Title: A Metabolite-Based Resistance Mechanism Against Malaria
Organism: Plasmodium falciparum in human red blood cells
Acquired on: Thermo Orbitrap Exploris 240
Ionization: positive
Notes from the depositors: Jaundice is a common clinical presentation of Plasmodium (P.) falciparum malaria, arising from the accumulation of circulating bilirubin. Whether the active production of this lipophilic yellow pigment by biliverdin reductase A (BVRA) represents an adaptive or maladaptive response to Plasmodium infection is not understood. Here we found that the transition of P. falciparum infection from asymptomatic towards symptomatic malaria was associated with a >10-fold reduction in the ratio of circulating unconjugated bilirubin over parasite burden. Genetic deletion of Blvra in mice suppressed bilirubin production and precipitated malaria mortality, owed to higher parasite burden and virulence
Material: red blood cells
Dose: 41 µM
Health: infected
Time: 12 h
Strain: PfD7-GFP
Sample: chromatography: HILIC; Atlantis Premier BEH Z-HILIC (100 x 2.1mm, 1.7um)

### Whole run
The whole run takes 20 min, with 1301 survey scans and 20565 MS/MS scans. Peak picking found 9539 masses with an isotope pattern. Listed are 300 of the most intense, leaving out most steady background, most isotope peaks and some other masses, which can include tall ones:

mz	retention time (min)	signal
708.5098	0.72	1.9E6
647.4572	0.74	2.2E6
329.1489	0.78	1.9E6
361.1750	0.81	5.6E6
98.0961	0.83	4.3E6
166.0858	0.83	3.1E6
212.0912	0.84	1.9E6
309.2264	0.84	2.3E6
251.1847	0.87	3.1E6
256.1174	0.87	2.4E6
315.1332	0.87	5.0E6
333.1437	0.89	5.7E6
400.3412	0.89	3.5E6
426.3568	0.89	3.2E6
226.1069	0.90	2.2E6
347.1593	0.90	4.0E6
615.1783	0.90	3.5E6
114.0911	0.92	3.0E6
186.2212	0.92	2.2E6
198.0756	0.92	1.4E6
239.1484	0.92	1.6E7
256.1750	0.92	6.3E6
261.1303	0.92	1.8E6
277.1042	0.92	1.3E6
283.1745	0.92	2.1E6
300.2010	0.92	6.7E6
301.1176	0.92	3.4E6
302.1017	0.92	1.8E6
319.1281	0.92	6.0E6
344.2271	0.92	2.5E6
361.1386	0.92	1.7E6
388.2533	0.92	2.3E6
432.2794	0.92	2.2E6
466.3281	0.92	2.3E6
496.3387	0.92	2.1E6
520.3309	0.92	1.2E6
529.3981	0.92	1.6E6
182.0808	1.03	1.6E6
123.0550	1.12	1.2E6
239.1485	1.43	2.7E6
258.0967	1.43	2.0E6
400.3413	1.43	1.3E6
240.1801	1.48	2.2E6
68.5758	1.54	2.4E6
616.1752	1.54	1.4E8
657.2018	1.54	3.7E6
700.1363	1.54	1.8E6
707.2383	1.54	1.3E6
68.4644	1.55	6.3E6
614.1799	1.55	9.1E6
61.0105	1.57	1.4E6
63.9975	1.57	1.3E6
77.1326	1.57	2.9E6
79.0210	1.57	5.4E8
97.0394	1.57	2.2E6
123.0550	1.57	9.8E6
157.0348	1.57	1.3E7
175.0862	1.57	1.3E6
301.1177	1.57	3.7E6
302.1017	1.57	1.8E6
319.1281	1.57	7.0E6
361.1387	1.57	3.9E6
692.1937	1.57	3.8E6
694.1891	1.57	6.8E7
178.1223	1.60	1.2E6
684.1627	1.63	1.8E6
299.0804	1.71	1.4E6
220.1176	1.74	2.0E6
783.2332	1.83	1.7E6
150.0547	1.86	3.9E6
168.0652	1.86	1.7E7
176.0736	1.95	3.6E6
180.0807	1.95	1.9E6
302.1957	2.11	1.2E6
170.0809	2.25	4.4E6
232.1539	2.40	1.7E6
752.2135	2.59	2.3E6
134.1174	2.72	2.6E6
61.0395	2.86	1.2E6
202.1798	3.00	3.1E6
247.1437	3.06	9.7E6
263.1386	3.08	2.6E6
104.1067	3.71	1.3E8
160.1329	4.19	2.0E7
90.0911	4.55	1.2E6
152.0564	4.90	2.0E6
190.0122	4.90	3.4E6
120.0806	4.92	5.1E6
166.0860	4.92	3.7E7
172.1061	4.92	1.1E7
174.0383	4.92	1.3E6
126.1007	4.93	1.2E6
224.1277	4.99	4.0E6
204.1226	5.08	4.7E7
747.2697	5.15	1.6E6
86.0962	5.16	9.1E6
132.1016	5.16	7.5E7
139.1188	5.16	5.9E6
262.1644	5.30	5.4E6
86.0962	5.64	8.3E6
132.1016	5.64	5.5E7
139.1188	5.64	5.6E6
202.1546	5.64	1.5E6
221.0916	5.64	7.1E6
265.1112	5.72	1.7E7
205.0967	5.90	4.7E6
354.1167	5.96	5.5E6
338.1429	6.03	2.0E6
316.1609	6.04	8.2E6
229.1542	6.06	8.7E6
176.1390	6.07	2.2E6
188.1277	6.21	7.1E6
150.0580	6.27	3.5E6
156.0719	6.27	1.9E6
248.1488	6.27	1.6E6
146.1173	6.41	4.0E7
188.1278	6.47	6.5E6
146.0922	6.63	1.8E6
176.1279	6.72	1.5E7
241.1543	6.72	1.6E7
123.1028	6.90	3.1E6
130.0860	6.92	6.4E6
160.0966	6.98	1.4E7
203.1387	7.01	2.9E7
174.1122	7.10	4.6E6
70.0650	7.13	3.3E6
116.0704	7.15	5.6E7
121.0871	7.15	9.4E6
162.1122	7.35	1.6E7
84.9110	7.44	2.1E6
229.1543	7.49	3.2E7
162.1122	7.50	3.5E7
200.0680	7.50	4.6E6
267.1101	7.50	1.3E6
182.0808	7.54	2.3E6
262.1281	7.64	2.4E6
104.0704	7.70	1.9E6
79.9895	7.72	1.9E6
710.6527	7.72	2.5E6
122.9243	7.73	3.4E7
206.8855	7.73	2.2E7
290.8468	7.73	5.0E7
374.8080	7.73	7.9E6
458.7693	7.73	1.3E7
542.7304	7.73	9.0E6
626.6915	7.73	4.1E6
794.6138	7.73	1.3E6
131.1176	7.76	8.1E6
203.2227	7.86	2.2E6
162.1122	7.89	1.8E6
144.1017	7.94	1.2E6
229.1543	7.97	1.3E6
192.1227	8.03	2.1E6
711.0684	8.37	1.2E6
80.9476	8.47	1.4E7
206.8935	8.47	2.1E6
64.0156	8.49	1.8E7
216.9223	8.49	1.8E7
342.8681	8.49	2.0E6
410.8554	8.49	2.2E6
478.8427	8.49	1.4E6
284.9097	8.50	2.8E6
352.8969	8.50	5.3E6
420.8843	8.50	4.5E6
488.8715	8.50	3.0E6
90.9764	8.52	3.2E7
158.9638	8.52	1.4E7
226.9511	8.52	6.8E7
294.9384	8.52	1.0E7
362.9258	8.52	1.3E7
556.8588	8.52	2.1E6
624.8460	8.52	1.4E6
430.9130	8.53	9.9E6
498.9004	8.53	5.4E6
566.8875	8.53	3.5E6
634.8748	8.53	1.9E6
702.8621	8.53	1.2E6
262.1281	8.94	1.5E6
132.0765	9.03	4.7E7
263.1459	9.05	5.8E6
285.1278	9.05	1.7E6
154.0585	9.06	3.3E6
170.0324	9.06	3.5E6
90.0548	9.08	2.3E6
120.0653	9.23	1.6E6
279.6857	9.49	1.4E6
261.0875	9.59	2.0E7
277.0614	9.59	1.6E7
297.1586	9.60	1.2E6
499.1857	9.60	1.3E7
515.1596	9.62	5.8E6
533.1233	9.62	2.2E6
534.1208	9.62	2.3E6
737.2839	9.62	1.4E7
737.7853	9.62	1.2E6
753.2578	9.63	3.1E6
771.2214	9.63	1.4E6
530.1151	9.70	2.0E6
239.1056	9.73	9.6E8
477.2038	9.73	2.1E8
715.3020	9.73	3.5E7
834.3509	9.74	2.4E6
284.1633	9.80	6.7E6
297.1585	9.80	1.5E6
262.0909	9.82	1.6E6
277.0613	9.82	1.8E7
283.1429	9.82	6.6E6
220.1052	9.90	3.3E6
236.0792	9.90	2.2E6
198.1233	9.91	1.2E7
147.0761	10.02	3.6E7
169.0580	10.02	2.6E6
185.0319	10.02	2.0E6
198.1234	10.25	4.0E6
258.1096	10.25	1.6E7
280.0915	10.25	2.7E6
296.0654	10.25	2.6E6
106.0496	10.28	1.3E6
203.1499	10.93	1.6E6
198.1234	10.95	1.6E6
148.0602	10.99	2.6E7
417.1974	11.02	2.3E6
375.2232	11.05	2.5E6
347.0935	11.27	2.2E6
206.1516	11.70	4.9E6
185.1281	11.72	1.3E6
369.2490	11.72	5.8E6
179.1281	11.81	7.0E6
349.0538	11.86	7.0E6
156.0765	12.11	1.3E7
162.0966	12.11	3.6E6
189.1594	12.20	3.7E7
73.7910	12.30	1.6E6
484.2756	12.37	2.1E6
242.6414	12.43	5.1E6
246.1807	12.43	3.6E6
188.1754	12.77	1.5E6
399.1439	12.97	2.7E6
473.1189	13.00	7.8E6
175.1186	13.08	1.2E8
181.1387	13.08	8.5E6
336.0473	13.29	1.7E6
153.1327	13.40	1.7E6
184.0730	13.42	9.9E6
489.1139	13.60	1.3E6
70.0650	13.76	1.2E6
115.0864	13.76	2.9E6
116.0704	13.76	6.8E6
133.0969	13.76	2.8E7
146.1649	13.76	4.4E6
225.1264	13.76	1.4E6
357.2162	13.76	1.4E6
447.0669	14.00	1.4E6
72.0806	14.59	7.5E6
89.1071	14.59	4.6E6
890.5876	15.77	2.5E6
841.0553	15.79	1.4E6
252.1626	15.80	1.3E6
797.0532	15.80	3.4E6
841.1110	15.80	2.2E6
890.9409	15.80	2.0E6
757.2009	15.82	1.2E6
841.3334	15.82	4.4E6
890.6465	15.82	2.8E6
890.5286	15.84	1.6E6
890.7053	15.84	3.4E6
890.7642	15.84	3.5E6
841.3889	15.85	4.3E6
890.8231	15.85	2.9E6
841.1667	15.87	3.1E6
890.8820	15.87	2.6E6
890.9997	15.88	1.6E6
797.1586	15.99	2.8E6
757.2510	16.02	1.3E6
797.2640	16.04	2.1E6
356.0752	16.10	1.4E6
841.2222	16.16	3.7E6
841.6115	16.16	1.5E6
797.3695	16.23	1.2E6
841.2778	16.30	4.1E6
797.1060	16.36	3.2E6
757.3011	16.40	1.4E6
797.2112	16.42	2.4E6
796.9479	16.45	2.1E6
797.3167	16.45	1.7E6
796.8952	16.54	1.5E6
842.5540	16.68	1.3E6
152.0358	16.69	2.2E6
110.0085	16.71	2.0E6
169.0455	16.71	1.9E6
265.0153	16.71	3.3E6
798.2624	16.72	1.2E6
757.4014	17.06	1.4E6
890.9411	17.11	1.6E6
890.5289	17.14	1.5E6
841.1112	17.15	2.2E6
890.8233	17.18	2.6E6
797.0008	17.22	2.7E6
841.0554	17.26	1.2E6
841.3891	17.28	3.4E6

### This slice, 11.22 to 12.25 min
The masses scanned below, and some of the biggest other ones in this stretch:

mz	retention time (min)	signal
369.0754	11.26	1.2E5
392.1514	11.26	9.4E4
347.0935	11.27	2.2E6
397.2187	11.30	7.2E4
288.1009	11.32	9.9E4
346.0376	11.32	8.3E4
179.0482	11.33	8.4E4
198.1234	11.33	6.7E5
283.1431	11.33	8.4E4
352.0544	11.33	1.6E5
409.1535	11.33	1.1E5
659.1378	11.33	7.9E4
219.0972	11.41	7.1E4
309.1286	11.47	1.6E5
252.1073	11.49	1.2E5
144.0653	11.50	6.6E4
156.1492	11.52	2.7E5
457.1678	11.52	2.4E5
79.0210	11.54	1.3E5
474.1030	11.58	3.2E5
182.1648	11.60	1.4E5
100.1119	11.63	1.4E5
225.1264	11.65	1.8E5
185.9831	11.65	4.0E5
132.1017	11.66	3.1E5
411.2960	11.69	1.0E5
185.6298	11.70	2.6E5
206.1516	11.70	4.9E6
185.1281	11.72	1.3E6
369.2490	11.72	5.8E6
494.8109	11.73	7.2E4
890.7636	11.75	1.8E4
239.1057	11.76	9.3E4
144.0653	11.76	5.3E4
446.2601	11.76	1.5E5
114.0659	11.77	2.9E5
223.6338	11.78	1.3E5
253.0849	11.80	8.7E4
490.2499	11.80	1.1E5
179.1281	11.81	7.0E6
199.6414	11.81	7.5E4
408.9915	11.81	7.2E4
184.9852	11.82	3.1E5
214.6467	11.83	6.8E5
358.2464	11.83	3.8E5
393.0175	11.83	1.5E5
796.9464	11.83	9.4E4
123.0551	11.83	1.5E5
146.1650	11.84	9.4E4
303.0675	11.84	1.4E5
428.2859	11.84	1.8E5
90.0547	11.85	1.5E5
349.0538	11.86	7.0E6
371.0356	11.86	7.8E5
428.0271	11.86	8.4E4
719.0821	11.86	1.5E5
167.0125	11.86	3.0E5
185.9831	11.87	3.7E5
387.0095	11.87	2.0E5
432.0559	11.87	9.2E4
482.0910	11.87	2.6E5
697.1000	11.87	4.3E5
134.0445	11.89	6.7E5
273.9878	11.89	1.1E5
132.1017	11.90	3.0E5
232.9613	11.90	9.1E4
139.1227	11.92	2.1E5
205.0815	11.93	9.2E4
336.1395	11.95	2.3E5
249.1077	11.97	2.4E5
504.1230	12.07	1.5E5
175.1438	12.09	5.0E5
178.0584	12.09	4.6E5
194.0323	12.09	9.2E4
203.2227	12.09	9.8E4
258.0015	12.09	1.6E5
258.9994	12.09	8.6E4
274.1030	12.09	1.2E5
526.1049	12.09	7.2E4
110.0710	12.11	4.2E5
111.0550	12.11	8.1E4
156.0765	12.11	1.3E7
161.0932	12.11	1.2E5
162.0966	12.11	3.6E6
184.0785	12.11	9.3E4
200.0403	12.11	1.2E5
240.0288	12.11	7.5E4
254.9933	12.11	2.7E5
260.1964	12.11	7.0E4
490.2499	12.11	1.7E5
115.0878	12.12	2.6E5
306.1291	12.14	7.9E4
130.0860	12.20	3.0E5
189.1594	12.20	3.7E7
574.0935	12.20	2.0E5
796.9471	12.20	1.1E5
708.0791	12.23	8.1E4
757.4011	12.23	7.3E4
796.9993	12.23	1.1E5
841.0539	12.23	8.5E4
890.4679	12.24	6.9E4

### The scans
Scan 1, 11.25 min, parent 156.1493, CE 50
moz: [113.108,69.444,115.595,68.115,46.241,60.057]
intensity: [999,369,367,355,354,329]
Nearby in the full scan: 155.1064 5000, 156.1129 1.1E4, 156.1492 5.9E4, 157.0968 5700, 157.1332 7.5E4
Ion C8H18N3+, likely [M+H]+ of C8H17N3; structure open. Some main peaks are unassigned, so the spectrum may be mixed.

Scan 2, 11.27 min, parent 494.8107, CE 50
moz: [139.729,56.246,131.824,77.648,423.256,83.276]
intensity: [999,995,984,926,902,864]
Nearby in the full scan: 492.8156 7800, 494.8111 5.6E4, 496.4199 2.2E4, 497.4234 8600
Likely inorganic or metal-containing ion. This scan alone may not settle the call. (p = 0.78)

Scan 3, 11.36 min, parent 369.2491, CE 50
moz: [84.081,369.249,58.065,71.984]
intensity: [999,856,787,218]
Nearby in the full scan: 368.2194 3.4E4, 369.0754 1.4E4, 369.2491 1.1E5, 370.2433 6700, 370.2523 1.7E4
Best ion formula, uncertain: C18H33N4O4+. This scan alone may not settle the call. (p = 0.76).
Peaks: m/z 58.065 C3H8N+ | m/z 84.081 C5H10N+ | m/z 369.249 C18H33N4O4+ precursor

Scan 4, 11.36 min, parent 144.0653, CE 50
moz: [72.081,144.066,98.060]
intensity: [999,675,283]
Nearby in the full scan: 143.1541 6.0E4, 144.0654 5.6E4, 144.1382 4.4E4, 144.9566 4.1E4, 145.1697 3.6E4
Ion C6H10NO3+, likely [M+H]+ of C6H9NO3; structure open. (p = 0.88) The spectrum may be mixed.
Candidates for C6H9NO3 [M+H]+, with the chance of each: Trimethadione, CN1C(=O)OC(C)(C)C1=O 0.23 | other 0.77
Peaks: m/z 72.081 C4H10N+ (loss of C2O3) | m/z 98.060 C5H8NO+ (loss of CH2O2) | m/z 144.066 C6H10NO3+ precursor

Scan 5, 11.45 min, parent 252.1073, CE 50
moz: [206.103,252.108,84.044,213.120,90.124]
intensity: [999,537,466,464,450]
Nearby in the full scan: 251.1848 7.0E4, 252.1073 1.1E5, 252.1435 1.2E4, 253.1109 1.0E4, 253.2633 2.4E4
Ion formula C9H18NO7+; adduct and structure open. (p = 0.95).
Candidates for C9H17NO7 [M+H]+, with the chance of each: Muramic acid, CC(OC1C(N)C(O)OC(CO)C1O)C(=O)O 0.25 | CC(OC(C(N)C=O)C(O)C(O)CO)C(=O)O 0.04 | NC(CC1OC(CO)C(O)C(O)C1O)C(=O)O 0.03 | other 0.68
Peaks: m/z 84.044 C4H6NO+ | m/z 206.103 C8H16NO5+ (loss of CH2O2) | m/z 252.108 C9H18NO7+ precursor

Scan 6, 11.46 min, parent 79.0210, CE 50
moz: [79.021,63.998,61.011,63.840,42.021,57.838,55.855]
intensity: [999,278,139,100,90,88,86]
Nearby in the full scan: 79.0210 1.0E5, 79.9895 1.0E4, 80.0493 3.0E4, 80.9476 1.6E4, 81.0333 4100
Ion C2H7OS+, likely [M+H]+ of C2H6OS; structure open. (p = 0.74).
Candidates for C2H6OS [M+H]+, with the chance of each: Dimethyl sulfoxide, C[S+](C)[O-] 0.07 | 2-Mercaptoethanol, OCCS 0.03 | other 0.90
Peaks: m/z 61.011 C2H5S+ (loss of H2O) | m/z 79.021 C2H7OS+ precursor

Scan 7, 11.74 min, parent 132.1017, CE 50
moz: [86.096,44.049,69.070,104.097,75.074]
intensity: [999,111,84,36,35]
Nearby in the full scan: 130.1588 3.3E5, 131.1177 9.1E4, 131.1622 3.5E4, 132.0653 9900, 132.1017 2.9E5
Likely Leucine, CC(C)CC(N)C(=O)O or a close isomer (C6H13NO2, [M+H]+). (p = 0.82). Likely class: Carboxylic acids and derivatives.
Peaks: m/z 44.049 C2H6N+ (loss of C4H8O2) | m/z 69.070 C5H9+ (loss of CH5NO2) | m/z 86.096 C5H12N+ (loss of CH2O2)

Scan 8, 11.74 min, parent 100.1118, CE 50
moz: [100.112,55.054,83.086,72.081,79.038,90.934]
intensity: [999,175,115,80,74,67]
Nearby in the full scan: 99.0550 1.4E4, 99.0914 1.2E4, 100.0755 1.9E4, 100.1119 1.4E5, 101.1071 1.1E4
Ion C6H14N+, likely [M+H]+ of C6H13N; structure open. (p = 0.86). Likely class: Organonitrogen compounds.
Candidates for C6H13N [M+H]+, with the chance of each: Cyclohexylamine, NC1CCCCC1 0.24 | 2-ethyl-3-methylcyclopropan-1-amine, CCC1C(C)C1N 0.04 | 3-methylpent-3-en-2-amine, CC=C(C)C(C)N 0.04 | other 0.68
Peaks: m/z 55.054 C4H7+ (loss of C2H7N) | m/z 72.081 C4H10N+ (loss of C2H4) | m/z 83.086 C6H11+ (loss of NH3) | m/z 100.112 C6H14N+ precursor

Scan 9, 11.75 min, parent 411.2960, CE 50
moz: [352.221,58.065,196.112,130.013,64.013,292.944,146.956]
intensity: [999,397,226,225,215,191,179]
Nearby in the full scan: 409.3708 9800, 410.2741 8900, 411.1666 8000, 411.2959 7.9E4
Ion formula C21H39N4O4+; adduct and structure open. This scan alone may not settle the call.

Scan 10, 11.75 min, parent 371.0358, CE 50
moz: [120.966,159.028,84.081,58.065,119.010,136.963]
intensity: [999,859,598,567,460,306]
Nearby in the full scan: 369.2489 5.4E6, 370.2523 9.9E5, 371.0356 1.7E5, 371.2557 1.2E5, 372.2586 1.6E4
[M+Na]+ of C10H13N4O8P; best candidate, uncertain: Inosine-5'-monophosphate, O=c1nc[nH]c2c1ncn2C1OC(COP(=O)(O)O)C(O)C1O. (p = 0.52).
Candidates for C10H13N4O8P [M+Na]+, with the chance of each: Inosine-5'-monophosphate, O=c1nc[nH]c2c1ncn2C1OC(COP(=O)(O)O)C(O)C1O 0.52 | Inosine 2'-phosphate, O=c1nc[nH]c2c1ncn2C1OC(CO)C(O)C1OP(=O)(O)O 0.06 | O=P(O)(O)OCC1OC(Oc2ncnc3nc[nH]c23)C(O)C1O 0.04 | inosine 3'-monophosphate, O=P(O)(O)OC1C(CO)OC(n2cnc3c(O)ncnc32)C1O 0.03 | other 0.35
Peaks: m/z 58.065 C3H8N+ | m/z 84.081 C5H10N+ | m/z 119.010 C5H4NaO2+ | m/z 136.963 C2H2O5P+

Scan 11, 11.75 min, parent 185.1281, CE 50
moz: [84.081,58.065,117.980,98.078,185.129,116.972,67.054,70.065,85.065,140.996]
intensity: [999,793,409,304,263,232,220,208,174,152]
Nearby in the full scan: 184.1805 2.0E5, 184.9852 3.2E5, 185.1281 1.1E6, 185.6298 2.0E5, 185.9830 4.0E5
Likely multiply charged ion. This ion alone may not settle the call. (p = 0.90)

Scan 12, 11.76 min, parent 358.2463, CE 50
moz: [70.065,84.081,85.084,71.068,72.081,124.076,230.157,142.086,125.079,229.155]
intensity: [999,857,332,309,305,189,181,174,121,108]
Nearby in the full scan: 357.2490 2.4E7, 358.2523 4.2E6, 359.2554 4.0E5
By mass alone: 142.086 C7H12NO2+, 124.076 C7H10NO+, 84.081 C5H10N+, 72.081 C4H10N+, 70.065 C4H8N+. Possible markers: 84.081 (lysine or pipecolate immonium), 70.065 (proline immonium). The spectrum may be mixed.

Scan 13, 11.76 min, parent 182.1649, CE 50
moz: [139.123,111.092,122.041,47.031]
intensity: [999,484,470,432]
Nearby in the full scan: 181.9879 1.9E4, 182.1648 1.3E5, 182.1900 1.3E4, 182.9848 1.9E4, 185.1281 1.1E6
Ion C10H20N3+, likely [M+H]+ of C10H19N3; structure open. (p = 0.79).
Peaks: m/z 111.092 C6H11N2+ (loss of C4H9N) | m/z 139.123 C8H15N2+ (loss of C2H5N)

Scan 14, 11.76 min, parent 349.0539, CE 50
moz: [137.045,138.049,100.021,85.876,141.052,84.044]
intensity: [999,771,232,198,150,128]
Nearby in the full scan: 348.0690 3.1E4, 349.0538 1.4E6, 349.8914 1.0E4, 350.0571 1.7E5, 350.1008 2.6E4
Appears at about the same time as scan 10, and together they fit one molecule, C10H13N4O8P, as [M+Na]+ there and [M+H]+ here. Tentatively Inosine-5'-monophosphate, O=c1nc[nH]c2c1ncn2C1OC(COP(=O)(O)O)C(O)C1O or a related isomer (C10H13N4O8P, [M+H]+). (p = 0.69).
Candidates for C10H13N4O8P [M+H]+, with the chance of each: Inosine-5'-monophosphate, O=c1nc[nH]c2c1ncn2C1OC(COP(=O)(O)O)C(O)C1O 0.30 | Inosine 2'-phosphate, O=c1nc[nH]c2c1ncn2C1OC(CO)C(O)C1OP(=O)(O)O 0.05 | inosine 3'-monophosphate, O=P(O)(O)OC1C(CO)OC(n2cnc3c(O)ncnc32)C1O 0.03 | O=P(O)(O)OCC1OC(Oc2ncnc3nc[nH]c23)C(O)C1O 0.03 | other 0.59
Peaks: m/z 84.044 C4H6NO+ | m/z 137.045 C5H5N4O+ | m/z 141.052 C5H7N3O2+•

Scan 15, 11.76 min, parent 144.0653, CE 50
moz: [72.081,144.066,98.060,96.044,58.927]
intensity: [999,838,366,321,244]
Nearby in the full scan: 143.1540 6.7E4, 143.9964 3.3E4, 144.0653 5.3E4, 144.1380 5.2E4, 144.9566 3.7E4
Ion C6H10NO3+, likely [M+H]+ of C6H9NO3; structure open. (p = 0.87) The spectrum may be mixed.
Candidates for C6H9NO3 [M+H]+, with the chance of each: Trimethadione, CN1C(=O)OC(C)(C)C1=O 0.38 | other 0.62
Peaks: m/z 72.081 C4H10N+ (loss of C2O3) | m/z 96.044 C5H6NO+ (loss of CH4O2) | m/z 98.060 C5H8NO+ (loss of CH2O2) | m/z 144.066 C6H10NO3+ precursor

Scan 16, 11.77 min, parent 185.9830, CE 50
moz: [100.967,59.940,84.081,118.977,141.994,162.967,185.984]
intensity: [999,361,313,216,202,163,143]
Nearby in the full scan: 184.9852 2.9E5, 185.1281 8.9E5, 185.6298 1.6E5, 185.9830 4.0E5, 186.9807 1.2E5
Likely inorganic or metal-containing ion. (p = 0.80)

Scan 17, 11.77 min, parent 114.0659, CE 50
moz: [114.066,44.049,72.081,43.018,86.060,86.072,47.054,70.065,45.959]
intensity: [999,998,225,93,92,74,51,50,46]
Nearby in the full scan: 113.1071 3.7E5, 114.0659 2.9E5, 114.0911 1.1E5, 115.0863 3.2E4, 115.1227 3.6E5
[M+H]+ of C4H7N3O, probably Creatinine, CN1CC(=O)NC1=N. (p = 0.87). Likely class: Carboxylic acids and derivatives.
Candidates for C4H7N3O [M+H]+, with the chance of each: Creatinine, CN1CC(=O)NC1=N 0.87 | other 0.13
Peaks: m/z 43.018 C2H3O+ (loss of C2H5N3) | m/z 44.049 C2H6N+ (loss of C2H2N2O) | m/z 86.072 C3H8N3+ (loss of CO) | m/z 114.066 C4H8N3O+ precursor

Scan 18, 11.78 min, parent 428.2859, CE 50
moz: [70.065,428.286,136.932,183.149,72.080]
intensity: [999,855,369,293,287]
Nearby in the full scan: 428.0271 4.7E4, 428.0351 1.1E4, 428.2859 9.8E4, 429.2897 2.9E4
Best ion formula, uncertain: C20H38N5O5+. (p = 0.51).
Peaks: m/z 70.065 C4H8N+ | m/z 72.080 C4H10N+ | m/z 183.149 C10H19N2O+ | m/z 428.286 C20H38N5O5+ precursor

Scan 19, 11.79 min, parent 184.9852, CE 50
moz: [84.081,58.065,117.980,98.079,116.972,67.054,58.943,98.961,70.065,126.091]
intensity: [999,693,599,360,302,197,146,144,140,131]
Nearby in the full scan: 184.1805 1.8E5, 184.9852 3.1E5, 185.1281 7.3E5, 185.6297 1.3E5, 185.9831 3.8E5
Likely inorganic or metal-containing ion. This scan alone may not settle the call. (p = 0.78) The spectrum may be mixed.

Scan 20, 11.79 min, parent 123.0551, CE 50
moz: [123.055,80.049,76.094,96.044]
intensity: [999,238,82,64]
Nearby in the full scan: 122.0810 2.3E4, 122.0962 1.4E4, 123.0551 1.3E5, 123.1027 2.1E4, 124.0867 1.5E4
[M+H]+ of C6H6N2O; best candidate, uncertain: Nicotinamide, NC(=O)c1cccnc1. (p = 0.53).
Candidates for C6H6N2O [M+H]+, with the chance of each: Nicotinamide, NC(=O)c1cccnc1 0.53 | Isonicotinamide, NC(=O)c1ccncc1 0.17 | other 0.30
Peaks: m/z 80.049 C5H6N+ (loss of HNCO) | m/z 96.044 C5H6NO+ (loss of HCN) | m/z 123.055 C6H7N2O+ precursor

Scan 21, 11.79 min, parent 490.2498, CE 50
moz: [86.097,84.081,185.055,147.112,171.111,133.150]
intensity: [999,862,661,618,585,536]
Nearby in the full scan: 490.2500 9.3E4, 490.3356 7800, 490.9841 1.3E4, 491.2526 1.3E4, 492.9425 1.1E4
Best ion formula, uncertain: C20H36N5O9+. (p = 0.57).
Peaks: m/z 84.081 C5H10N+ | m/z 86.097 C5H12N+ | m/z 147.112 C6H15N2O2+ | m/z 185.055 C7H9N2O4+

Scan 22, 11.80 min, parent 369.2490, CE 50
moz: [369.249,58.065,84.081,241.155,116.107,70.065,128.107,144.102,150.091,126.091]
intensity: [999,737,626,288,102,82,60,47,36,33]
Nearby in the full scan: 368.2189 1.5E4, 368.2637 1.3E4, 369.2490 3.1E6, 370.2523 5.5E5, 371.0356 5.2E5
Best ion formula, uncertain: C18H33N4O4+. (p = 0.77).
Peaks: m/z 58.065 C3H8N+ | m/z 70.065 C4H8N+ | m/z 84.081 C5H10N+ | m/z 116.107 C6H14NO+ | m/z 126.091 C7H12NO+ | m/z 128.107 C7H14NO+ | m/z 144.102 C7H14NO2+ | m/z 150.091 C9H12NO+ | m/z 241.155 C12H21N2O3+ | m/z 369.249 C18H33N4O4+ precursor

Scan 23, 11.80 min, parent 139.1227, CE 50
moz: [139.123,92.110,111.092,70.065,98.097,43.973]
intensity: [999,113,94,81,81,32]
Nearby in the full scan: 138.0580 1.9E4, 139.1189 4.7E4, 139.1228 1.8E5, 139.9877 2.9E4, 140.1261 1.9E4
Ion formula C8H15N2+; adduct and structure open. (p = 0.99).
Peaks: m/z 70.065 C4H8N+ (loss of C4H7N) | m/z 98.097 C6H12N+ (loss of C2H3N) | m/z 111.092 C6H11N2+ (loss of C2H4) | m/z 139.123 C8H15N2+ precursor

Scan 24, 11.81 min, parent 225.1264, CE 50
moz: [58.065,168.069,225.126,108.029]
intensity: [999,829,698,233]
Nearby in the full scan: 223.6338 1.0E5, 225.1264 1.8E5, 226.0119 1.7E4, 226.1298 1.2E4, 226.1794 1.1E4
Ion C8H21N2O3S+, likely [M+H]+ of C8H20N2O3S; structure open. (p = 0.72).
Peaks: m/z 58.065 C3H8N+ | m/z 168.069 C5H14NO3S+ (loss of C3H7N) | m/z 225.126 C8H21N2O3S+ precursor

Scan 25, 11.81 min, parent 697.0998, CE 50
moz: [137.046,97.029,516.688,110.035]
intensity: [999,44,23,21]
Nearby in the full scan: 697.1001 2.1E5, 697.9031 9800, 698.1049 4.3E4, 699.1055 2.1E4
Best ion formula, uncertain: C20H27N8O16P2+. (p = 0.81).
Peaks: m/z 97.029 C5H5O2+ | m/z 137.046 C5H5N4O+

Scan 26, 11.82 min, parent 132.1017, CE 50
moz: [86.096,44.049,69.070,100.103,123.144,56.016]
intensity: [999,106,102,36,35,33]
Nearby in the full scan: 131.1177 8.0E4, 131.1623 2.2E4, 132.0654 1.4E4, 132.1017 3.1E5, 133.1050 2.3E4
Likely Leucine, CC(C)CC(N)C(=O)O or a close isomer (C6H13NO2, [M+H]+). (p = 0.82). Likely class: Carboxylic acids and derivatives.
Peaks: m/z 44.049 C2H6N+ (loss of C4H8O2) | m/z 69.070 C5H9+ (loss of CH5NO2) | m/z 86.096 C5H12N+ (loss of CH2O2)

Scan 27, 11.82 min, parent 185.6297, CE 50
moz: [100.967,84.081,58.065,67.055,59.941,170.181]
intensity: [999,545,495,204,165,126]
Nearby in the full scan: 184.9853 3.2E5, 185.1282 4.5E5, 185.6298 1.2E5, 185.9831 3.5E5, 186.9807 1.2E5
No annotation. The spectrum may be mixed.

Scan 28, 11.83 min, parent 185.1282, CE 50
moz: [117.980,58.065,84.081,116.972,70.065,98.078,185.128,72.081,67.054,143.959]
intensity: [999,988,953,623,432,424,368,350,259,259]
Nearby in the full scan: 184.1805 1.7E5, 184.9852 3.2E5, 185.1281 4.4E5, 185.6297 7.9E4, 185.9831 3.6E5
Likely multiply charged ion. This ion alone may not settle the call. (p = 0.90)

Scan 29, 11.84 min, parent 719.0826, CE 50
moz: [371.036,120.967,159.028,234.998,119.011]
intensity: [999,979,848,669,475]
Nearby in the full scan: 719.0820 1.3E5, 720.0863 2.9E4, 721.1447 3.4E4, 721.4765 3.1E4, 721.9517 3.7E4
Elutes with scan 10, and together they fit one molecule, C10H13N4O8P, as [M+Na]+ there and [2M+Na]+ here. The ion is then C20H26N8NaO16P2+.

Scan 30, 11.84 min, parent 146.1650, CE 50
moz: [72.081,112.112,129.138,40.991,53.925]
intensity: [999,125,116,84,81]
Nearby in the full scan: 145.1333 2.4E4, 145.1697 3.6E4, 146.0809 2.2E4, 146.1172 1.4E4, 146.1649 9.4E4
Tentatively spermidine, NCCCCNCCCN or a related isomer (C7H19N3, [M+H]+). (p = 0.70). Likely class: Organonitrogen compounds.
Candidates for C7H19N3 [M+H]+, with the chance of each: spermidine, NCCCCNCCCN 0.39 | other 0.61
Peaks: m/z 72.081 C4H10N+ (loss of C3H10N2) | m/z 129.138 C7H17N2+ (loss of NH3)

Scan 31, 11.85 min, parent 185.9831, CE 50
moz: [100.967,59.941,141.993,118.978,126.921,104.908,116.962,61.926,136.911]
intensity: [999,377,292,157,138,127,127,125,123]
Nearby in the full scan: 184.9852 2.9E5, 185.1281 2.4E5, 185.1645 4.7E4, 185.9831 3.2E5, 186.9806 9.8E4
Likely inorganic or metal-containing ion. (p = 0.80)

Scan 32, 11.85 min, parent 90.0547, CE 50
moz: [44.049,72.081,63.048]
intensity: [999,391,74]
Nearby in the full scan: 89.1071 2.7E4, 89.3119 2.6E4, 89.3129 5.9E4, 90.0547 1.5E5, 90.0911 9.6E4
Ion C3H8NO2+, likely [M+H]+ of C3H7NO2; structure open. (p = 0.76).
Candidates for C3H7NO2 [M+H]+, with the chance of each: Alanine, CC(N)C(=O)O 0.23 | beta-Alanine, NCCC(=O)O 0.04 | Sarcosine, CNCC(=O)O 0.04 | other 0.69
Peaks: m/z 44.049 C2H6N+ (loss of CH2O2)

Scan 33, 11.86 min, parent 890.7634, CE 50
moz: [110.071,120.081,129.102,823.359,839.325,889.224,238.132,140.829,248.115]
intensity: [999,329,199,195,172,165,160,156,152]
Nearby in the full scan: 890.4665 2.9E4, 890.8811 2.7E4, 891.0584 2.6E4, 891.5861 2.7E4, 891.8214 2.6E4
By mass alone: 129.102 C6H13N2O+, 120.081 C8H10N+, 110.071 C5H8N3+. Possible markers: 120.081 (phenylalanine immonium), 110.071 (histidine immonium).

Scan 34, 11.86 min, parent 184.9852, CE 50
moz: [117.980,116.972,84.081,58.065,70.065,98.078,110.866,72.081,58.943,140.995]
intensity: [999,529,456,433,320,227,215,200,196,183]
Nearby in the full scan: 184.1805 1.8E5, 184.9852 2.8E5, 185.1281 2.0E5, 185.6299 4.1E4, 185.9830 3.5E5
Likely inorganic or metal-containing ion. This scan alone may not settle the call. (p = 0.78) The spectrum may be mixed.

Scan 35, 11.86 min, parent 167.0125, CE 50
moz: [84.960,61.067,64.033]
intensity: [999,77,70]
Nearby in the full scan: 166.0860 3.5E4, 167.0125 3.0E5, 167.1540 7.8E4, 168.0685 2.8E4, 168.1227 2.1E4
Reads as calcium adduct ion (CaC5H7N2O2+). This scan alone may not settle the call. (p = 0.87)

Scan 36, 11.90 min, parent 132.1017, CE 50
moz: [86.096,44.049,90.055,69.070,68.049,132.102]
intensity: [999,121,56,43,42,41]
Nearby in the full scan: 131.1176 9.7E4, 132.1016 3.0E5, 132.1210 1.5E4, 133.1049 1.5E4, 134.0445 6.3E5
Likely Leucine, CC(C)CC(N)C(=O)O or a close isomer (C6H13NO2, [M+H]+). (p = 0.82). Likely class: Carboxylic acids and derivatives.
Peaks: m/z 44.049 C2H6N+ (loss of C4H8O2) | m/z 68.049 C4H6N+ | m/z 69.070 C5H9+ (loss of CH5NO2) | m/z 86.096 C5H12N+ (loss of CH2O2) | m/z 90.055 C3H8NO2+ (loss of C3H6) | m/z 132.102 C6H14NO2+ precursor

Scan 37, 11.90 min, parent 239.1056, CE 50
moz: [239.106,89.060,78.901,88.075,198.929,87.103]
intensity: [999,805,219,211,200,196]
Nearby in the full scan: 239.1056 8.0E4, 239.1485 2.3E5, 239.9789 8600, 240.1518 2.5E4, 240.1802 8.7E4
Ion C8H19N2O4S+, likely [M+H]+ of C8H18N2O4S; structure open. (p = 0.83) The spectrum may be mixed.
Candidates for C8H18N2O4S [M+H]+, with the chance of each: 4-(2-Hydroxyethyl)-1-piperazineethanesulfonic acid, O=S(=O)(O)CCN1CCN(CCO)CC1 0.34 | other 0.66
Peaks: m/z 88.075 C4H10NO+ | m/z 89.060 C4H9O2+ | m/z 239.106 C8H19N2O4S+ precursor

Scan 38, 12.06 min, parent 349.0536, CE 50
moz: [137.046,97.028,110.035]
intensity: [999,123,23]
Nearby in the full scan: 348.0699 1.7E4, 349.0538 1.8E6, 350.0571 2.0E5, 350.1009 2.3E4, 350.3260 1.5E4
This mass peaks at the same time as that of scan 10, and the two masses fit one molecule, C10H13N4O8P, as [M+Na]+ there and [M+H]+ here. Level 2: Inosine-5'-monophosphate | C10H13N4O8P | [M+H]+ | O=P(O)(O)OCC1OC(n2cnc3c(O)ncnc32)C(O)C1O. (Purine nucleotides).
Peaks: m/z 97.028 C5H5O2+ | m/z 110.035 C4H4N3O+ | m/z 137.046 C5H5N4O+ from *n1cnc2c(O)ncnc21

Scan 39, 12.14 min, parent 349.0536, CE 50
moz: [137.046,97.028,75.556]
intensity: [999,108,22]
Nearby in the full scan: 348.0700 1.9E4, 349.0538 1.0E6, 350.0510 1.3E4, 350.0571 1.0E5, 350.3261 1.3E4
This mass peaks at the same time as that of scan 10, and the two masses fit one molecule, C10H13N4O8P, as [M+Na]+ there and [M+H]+ here. [M+H]+ of C10H13N4O8P, probably Inosine-5'-monophosphate, O=c1nc[nH]c2c1ncn2C1OC(COP(=O)(O)O)C(O)C1O. (p = 0.88). Likely class: Purine nucleotides.
Candidates for C10H13N4O8P [M+H]+, with the chance of each: Inosine-5'-monophosphate, O=c1nc[nH]c2c1ncn2C1OC(COP(=O)(O)O)C(O)C1O 0.88 | other 0.12
Peaks: m/z 97.028 C5H5O2+ | m/z 137.046 C5H5N4O+ from *n1cnc2c(=O)nc[nH]c21

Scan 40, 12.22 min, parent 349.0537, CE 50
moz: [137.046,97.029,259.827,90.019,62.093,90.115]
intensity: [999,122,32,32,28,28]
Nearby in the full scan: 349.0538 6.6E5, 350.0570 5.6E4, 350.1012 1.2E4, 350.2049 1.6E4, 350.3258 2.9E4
This mass peaks at the same time as that of scan 10, and together they fit one molecule, C10H13N4O8P, as [M+Na]+ there and [M+H]+ here. Likely Inosine-5'-monophosphate, O=c1nc[nH]c2c1ncn2C1OC(COP(=O)(O)O)C(O)C1O or a close isomer (C10H13N4O8P, [M+H]+). (p = 0.81).
Candidates for C10H13N4O8P [M+H]+, with the chance of each: Inosine-5'-monophosphate, O=c1nc[nH]c2c1ncn2C1OC(COP(=O)(O)O)C(O)C1O 0.30 | Inosine 2'-phosphate, O=c1nc[nH]c2c1ncn2C1OC(CO)C(O)C1OP(=O)(O)O 0.03 | other 0.67
Peaks: m/z 97.029 C5H5O2+ | m/z 137.046 C5H5N4O+

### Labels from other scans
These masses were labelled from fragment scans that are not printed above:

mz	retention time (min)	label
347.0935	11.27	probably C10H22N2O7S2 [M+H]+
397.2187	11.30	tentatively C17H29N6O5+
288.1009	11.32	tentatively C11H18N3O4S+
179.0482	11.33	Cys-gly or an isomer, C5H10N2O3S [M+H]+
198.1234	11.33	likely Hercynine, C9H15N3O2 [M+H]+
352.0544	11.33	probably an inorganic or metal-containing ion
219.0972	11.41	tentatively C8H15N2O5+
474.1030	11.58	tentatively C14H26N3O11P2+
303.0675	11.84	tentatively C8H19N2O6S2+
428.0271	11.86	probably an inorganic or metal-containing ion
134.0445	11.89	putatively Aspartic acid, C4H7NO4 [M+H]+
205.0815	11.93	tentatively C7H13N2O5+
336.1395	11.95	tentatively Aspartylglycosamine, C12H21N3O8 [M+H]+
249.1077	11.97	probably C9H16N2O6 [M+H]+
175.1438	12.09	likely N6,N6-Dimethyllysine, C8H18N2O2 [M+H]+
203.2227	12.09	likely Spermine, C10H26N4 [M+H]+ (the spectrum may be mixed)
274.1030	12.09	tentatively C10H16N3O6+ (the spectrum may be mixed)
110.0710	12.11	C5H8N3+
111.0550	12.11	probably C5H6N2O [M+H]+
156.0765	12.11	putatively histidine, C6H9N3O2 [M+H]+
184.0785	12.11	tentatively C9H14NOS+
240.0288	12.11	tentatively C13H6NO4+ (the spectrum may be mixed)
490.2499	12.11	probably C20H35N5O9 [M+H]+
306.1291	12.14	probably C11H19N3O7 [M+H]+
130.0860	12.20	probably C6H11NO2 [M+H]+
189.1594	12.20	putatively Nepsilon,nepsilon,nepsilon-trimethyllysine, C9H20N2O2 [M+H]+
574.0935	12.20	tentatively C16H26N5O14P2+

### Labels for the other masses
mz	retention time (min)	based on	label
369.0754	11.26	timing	probably [M+Na]+ of the molecule that gives 347.0935 (C10H22N2O7S2)
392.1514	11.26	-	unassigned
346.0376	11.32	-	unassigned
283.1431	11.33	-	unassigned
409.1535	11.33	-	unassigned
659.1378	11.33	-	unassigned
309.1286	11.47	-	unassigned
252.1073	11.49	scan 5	C9H18NO7+
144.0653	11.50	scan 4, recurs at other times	probably C6H9NO3 [M+H]+ (the spectrum may be mixed) (perhaps background, or a peak's tail)
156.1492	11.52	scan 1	probably C8H17N3 [M+H]+ (the spectrum may be mixed)
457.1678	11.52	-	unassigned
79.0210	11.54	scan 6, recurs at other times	probably C2H6OS [M+H]+ (perhaps background, or a peak's tail)
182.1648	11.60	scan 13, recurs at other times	probably C10H19N3 [M+H]+ (perhaps background, or a peak's tail)
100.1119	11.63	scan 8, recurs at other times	probably C6H13N [M+H]+ (perhaps background, or a peak's tail)
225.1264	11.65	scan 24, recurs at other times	probably C8H20N2O3S [M+H]+ (perhaps background, or a peak's tail)
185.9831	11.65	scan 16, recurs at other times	probably an inorganic or metal-containing ion (perhaps background, or a peak's tail)
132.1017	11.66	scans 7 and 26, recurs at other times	likely Leucine or an isomer, C6H13NO2 [M+H]+ (perhaps background, or a peak's tail)
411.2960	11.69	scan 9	probably C21H39N4O4+
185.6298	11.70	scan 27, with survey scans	probably an isotope peak of 185.1281
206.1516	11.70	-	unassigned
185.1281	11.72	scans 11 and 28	probably a multiply charged ion
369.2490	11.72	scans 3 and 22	tentatively C18H33N4O4+
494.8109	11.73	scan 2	probably an inorganic or metal-containing ion
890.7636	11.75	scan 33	unassigned
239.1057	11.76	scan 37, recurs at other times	probably C8H18N2O4S [M+H]+ (the spectrum may be mixed) (perhaps background, or a peak's tail)
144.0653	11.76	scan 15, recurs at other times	probably C6H9NO3 [M+H]+ (the spectrum may be mixed) (perhaps background, or a peak's tail)
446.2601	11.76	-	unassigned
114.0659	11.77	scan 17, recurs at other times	likely Creatinine, C4H7N3O [M+H]+ (perhaps background, or a peak's tail)
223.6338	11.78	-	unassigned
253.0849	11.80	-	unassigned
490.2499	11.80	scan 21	tentatively C20H36N5O9+
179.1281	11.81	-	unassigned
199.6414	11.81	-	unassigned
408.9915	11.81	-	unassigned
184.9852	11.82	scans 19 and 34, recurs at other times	probably an inorganic or metal-containing ion (perhaps background, or a peak's tail)
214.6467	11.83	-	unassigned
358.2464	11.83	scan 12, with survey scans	probably an isotope peak of 357.2490
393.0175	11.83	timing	probably [M+2Na-H]+ of the molecule that gives 349.0538 (putatively Inosine-5'-monophosphate)
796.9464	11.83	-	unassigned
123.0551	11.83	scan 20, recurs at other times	tentatively Nicotinamide, C6H6N2O [M+H]+ (perhaps background, or a peak's tail)
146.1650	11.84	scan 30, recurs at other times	tentatively spermidine or an isomer, C7H19N3 [M+H]+ (perhaps background, or a peak's tail)
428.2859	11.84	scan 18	tentatively C20H38N5O5+
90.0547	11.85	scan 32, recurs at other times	probably C3H7NO2 [M+H]+ (perhaps background, or a peak's tail)
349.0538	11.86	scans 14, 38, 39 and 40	putatively Inosine-5'-monophosphate, C10H13N4O8P [M+H]+
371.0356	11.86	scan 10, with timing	probably [M+Na]+ of the molecule that gives 349.0538 (putatively Inosine-5'-monophosphate)
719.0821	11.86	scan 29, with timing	probably [2M+Na]+ of the molecule that gives 349.0538 (putatively Inosine-5'-monophosphate)
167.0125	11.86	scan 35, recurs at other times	probably a calcium adduct ion (perhaps background, or a peak's tail)
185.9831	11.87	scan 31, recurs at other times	probably an inorganic or metal-containing ion (perhaps background, or a peak's tail)
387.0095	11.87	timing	probably [M+K]+ of the molecule that gives 349.0538 (putatively Inosine-5'-monophosphate)
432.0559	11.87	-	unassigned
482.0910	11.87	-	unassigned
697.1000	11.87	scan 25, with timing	probably [2M+H]+ of the molecule that gives 349.0538 (putatively Inosine-5'-monophosphate)
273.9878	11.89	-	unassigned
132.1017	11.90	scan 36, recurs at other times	likely Leucine or an isomer, C6H13NO2 [M+H]+ (perhaps background, or a peak's tail)
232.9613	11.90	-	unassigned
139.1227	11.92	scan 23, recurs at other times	C8H15N2+ (perhaps background, or a peak's tail)
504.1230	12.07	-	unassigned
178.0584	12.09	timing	probably [M+Na]+ of the molecule that gives 156.0765 (putatively histidine)
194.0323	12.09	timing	probably [M+K]+ of the molecule that gives 156.0765 (putatively histidine)
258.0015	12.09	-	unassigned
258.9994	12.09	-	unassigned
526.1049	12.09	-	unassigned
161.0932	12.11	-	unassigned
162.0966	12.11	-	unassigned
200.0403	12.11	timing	probably [M+2Na-H]+ of the molecule that gives 156.0765 (putatively histidine)
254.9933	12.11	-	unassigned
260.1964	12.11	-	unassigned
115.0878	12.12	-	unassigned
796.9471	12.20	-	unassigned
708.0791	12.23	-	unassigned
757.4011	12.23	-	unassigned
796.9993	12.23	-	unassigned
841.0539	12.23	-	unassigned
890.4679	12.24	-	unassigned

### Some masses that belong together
- At 11.27 min, 2 masses probably come from one molecule, C10H22N2O7S2: 347.0935 [M+H]+ and 369.0754 [M+Na]+.
- At 11.86 min, 6 masses probably come from one molecule, putatively Inosine-5'-monophosphate (C10H13N4O8P): 349.0538 [M+H]+, 371.0356 [M+Na]+, 387.0095 [M+K]+, 393.0175 [M+2Na-H]+, 697.1000 [2M+H]+ and 719.0821 [2M+Na]+.
- At 12.11 min, 4 masses probably come from one molecule, putatively histidine (C6H9N3O2): 156.0765 [M+H]+, 178.0584 [M+Na]+, 194.0323 [M+K]+ and 200.0403 [M+2Na-H]+.